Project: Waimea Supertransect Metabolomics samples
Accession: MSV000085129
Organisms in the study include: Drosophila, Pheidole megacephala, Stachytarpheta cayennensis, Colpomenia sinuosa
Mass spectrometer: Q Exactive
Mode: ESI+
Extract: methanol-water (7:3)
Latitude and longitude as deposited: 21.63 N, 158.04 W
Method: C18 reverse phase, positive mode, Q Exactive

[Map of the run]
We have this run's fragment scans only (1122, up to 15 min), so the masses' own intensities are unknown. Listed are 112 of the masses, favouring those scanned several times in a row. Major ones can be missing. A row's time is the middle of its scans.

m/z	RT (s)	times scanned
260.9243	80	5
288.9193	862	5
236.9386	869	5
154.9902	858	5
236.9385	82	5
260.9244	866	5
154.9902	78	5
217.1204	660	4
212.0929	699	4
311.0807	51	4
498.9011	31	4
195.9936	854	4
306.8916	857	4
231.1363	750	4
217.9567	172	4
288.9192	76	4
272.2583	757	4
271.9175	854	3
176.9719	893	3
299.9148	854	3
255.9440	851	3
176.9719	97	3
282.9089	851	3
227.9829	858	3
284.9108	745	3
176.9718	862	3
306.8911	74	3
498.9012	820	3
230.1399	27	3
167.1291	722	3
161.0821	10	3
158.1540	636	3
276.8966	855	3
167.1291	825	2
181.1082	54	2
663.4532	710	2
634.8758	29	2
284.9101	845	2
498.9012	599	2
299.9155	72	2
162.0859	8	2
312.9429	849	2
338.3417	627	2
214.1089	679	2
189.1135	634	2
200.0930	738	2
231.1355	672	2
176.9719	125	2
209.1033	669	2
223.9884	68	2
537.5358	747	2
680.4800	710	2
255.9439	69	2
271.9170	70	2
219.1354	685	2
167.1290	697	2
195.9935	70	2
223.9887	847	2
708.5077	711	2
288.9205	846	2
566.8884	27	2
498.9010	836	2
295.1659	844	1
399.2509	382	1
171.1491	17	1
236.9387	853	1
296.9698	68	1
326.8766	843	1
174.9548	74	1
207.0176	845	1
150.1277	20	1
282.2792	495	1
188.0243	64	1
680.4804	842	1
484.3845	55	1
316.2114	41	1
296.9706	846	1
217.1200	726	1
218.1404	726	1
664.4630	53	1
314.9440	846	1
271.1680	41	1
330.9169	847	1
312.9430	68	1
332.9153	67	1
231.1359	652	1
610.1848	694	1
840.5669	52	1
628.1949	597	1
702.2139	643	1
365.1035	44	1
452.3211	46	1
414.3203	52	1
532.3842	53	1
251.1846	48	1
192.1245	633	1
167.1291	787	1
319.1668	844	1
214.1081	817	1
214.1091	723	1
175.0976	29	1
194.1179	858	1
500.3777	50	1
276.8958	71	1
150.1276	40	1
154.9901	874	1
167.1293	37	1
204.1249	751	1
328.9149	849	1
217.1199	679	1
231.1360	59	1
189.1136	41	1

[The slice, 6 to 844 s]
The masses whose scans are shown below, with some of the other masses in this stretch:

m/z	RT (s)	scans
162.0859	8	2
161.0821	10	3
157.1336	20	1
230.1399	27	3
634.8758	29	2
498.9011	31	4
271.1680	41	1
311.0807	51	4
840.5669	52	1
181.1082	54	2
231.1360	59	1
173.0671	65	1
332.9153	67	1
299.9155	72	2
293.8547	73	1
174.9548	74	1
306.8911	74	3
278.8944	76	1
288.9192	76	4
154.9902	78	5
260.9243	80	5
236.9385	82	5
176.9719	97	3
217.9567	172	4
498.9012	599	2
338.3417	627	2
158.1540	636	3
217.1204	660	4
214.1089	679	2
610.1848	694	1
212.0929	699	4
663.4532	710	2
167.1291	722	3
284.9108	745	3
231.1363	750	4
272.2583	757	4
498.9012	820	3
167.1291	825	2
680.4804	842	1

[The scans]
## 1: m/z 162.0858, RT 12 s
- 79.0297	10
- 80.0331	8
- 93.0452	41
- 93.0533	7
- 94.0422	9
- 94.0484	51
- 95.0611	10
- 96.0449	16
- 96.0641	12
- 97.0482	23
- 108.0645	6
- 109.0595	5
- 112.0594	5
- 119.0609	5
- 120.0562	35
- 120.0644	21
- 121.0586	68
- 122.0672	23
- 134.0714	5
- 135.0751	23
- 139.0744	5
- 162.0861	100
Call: Ion formula C8H9N4+; adduct and structure open. What was isolated is the M+1 isotope of that ion.

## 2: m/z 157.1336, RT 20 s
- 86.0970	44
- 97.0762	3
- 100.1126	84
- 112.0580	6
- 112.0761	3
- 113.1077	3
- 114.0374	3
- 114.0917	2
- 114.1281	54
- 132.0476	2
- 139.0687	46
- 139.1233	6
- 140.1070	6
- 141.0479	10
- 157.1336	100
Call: Likely formula C8H16N2O ([M+H]+, ion C8H17N2O+). Confidence 0.73.
Annotated peaks:
- 157.1336: C8H17N2O+ precursor
- 140.1070: C8H14NO+ (loss of NH3)
- 139.1233: C8H15N2+ (loss of H2O)
- 114.1281: C7H16N+ (loss of HNCO)
- 100.1126: C6H14N+ (loss of C2H3NO)
- 86.0970: C5H12N+ (loss of C3H5NO)

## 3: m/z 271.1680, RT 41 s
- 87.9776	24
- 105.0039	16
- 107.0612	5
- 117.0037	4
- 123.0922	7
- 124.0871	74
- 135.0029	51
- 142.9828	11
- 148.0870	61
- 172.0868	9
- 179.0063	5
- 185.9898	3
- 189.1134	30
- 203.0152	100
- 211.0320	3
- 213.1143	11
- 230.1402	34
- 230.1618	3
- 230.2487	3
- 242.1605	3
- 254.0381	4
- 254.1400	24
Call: Ion formula probably C14H19N6+.

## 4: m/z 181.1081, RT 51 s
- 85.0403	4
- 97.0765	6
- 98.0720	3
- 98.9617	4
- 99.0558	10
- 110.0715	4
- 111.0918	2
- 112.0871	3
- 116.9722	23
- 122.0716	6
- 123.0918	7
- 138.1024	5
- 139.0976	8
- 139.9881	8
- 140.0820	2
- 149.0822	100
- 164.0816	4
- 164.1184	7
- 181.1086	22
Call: Likely formula C8H12N4O ([M+H]+, ion C8H13N4O+). Confidence 0.77.
Annotated peaks:
- 181.1086: C8H13N4O+ precursor
- 149.0822: C7H9N4+ (loss of CH4O)
- 139.0976: C6H11N4+ (loss of C2H2O)
- 138.1024: C7H12N3+ (loss of HNCO)
- 123.0918: C7H11N2+ (loss of CH2N2O)
- 122.0716: C6H8N3+ (loss of C2H5NO)
- 99.0558: C4H7N2O+ (loss of C4H6N2)
- 97.0765: C5H9N2+ (loss of C3H4N2O)
- 85.0403: C3H5N2O+ (loss of C5H8N2)

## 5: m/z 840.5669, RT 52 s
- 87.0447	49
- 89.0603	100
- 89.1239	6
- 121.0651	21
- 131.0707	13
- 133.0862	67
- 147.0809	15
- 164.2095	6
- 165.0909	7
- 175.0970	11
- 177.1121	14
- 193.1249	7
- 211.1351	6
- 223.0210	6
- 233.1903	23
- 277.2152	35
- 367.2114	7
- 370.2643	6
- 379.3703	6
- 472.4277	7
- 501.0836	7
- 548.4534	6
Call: Likely formula C42H78O15 ([M+NH4]+, ion C42H82NO15+). Confidence 0.71.
Annotated peaks:
- 548.4534: C30H62NO7+
- 233.1903: C16H25O+
- 177.1121: C8H17O4+
- 175.0970: C8H15O4+
- 165.0909: C10H13O2+
- 147.0809: C10H11O+
- 133.0862: C6H13O3+
- 131.0707: C6H11O3+
- 121.0651: C8H9O+
- 89.0603: C4H9O2+
- 87.0447: C4H7O2+

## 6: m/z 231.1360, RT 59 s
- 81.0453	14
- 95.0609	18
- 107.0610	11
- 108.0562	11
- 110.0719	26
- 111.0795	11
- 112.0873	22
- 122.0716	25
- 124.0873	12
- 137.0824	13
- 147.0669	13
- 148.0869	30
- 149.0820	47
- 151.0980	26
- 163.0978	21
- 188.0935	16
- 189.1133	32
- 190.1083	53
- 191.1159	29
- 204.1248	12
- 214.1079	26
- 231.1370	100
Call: Ion formula probably C11H15N6+. This ion alone may not settle the call. Confidence 0.76.
Annotated peaks:
- 231.1370: C11H15N6+ precursor
- 204.1248: C10H14N5+ (loss of HCN)
- 189.1133: C10H13N4+ (loss of CH2N2)
- 188.0935: C9H10N5+ (loss of C2H5N)
- 163.0978: C8H11N4+ (loss of C3H4N2)
- 151.0980: C7H11N4+ (loss of C4H4N2)
- 149.0820: C7H9N4+ (loss of C4H6N2)
- 148.0869: C8H10N3+ (loss of C3H5N3)
- 147.0669: C7H7N4+ (loss of C4H8N2)
- 137.0824: C6H9N4+ (loss of C5H6N2)
- 124.0873: C6H10N3+
- 122.0716: C6H8N3+
- 112.0873: C5H10N3+
- 110.0719: C5H8N3+
- 108.0562: C5H6N3+
- 107.0610: C6H7N2+
- 95.0609: C5H7N2+
- 81.0453: C4H5N2+

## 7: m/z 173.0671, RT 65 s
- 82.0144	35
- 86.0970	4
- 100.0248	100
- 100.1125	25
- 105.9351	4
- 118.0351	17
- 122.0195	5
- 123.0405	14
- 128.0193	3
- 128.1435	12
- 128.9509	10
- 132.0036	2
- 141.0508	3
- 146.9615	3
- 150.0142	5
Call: Unknown.

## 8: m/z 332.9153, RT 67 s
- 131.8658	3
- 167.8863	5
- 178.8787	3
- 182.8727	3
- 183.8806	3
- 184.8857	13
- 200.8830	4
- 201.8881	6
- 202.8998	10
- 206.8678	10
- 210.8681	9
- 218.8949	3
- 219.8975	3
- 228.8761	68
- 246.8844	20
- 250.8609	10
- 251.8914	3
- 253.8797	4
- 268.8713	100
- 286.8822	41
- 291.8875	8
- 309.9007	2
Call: Likely inorganic or metal-containing ion. Confidence 0.80.

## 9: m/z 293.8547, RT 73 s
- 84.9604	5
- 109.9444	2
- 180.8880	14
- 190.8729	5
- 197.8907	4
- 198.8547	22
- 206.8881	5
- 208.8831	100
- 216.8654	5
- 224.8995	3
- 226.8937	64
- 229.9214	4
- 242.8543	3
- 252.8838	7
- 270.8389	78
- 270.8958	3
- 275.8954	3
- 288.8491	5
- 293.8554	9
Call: Likely inorganic or metal-containing ion. Confidence 0.80.

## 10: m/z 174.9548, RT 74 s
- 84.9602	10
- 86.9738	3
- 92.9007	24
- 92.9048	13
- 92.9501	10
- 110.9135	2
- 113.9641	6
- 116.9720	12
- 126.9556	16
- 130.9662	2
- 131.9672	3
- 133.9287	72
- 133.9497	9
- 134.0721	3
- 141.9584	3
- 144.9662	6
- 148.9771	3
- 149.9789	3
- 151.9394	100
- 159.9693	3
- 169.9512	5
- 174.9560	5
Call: Likely inorganic or metal-containing ion. Confidence 0.80.

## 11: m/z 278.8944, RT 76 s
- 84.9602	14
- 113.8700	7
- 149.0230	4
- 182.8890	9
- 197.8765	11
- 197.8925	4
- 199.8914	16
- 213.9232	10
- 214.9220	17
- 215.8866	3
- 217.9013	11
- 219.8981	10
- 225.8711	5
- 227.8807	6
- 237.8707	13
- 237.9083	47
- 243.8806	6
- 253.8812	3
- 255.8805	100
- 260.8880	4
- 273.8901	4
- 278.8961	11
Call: Likely inorganic or metal-containing ion. Confidence 0.80.

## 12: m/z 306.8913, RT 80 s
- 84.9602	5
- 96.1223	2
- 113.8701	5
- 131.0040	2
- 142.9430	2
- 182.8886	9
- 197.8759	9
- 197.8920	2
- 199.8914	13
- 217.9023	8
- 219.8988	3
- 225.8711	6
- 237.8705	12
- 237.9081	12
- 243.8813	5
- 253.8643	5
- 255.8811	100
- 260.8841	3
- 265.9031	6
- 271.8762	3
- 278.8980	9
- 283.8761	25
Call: Likely inorganic or metal-containing ion. Confidence 0.80.

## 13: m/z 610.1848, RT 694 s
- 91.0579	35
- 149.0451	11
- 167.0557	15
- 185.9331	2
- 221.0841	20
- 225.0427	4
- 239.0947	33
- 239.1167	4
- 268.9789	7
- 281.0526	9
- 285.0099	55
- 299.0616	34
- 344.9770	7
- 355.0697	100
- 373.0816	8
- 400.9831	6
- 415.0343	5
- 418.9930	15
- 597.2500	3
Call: Likely siloxane background ion. Confidence 0.95.

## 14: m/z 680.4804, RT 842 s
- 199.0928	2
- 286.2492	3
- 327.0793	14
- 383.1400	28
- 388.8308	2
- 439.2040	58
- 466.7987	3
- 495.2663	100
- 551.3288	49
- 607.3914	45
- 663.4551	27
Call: Likely Tris(2,4-di-tert-butylphenyl)phosphate, CC(C)(C)c1ccc(OP(=O)(Oc2ccc(C(C)(C)C)cc2C(C)(C)C)Oc2ccc(C(C)(C)C)cc2C(C)(C)C)c(C(C)(C)C)c1 (C42H63O4P, [M+NH4]+). Confidence 0.84. Likely class: Organic phosphoric acids and derivatives.
Chance of each structure for C42H63O4P [M+NH4]+:
- Tris(2,4-di-tert-butylphenyl)phosphate, CC(C)(C)c1ccc(OP(=O)(Oc2ccc(C(C)(C)C)cc2C(C)(C)C)Oc2ccc(C(C)(C)C)cc2C(C)(C)C)c(C(C)(C)C)c1, p=0.84
- other, p=0.16
Annotated peaks:
- 663.4551: C42H64O4P+ (loss of NH3)
- 607.3914: C38H56O4P+ (loss of C4H11N)
- 551.3288: C34H48O4P+
- 495.2663: C30H40O4P+
- 439.2040: C26H32O4P+
- 327.0793: C18H16O4P+

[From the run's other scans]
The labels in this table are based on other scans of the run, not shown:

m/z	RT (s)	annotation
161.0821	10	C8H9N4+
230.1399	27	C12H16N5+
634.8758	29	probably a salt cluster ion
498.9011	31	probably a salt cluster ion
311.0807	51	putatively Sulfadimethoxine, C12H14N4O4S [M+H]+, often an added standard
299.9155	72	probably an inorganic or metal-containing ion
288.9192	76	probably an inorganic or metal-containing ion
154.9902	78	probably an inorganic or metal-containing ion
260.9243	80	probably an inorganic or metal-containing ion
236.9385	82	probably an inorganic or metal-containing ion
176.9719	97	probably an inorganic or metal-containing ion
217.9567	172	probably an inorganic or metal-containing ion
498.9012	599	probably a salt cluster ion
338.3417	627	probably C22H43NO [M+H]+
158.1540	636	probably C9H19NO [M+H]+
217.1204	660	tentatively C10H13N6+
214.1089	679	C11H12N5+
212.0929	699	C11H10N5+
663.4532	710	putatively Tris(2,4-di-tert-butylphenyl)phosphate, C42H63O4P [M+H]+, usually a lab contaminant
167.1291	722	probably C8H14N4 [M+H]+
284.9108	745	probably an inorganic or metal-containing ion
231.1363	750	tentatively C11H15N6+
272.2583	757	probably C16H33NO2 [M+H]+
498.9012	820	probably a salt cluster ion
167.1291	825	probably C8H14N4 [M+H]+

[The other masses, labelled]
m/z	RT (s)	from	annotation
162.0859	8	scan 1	perhaps an isotope peak of C8H9N4+
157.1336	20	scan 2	probably C8H16N2O [M+H]+
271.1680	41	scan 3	tentatively C14H19N6+
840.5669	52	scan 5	probably C42H78O15 [M+NH4]+
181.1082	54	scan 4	probably C8H12N4O [M+H]+
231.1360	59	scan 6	tentatively C11H15N6+
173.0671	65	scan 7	unknown
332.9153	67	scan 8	probably an inorganic or metal-containing ion
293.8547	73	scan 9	probably an inorganic or metal-containing ion
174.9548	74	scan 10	probably an inorganic or metal-containing ion
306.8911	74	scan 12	probably an inorganic or metal-containing ion
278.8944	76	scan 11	probably an inorganic or metal-containing ion
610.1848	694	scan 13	probably a siloxane background ion
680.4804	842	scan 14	likely Tris(2,4-di-tert-butylphenyl)phosphate, C42H63O4P [M+NH4]+, usually a lab contaminant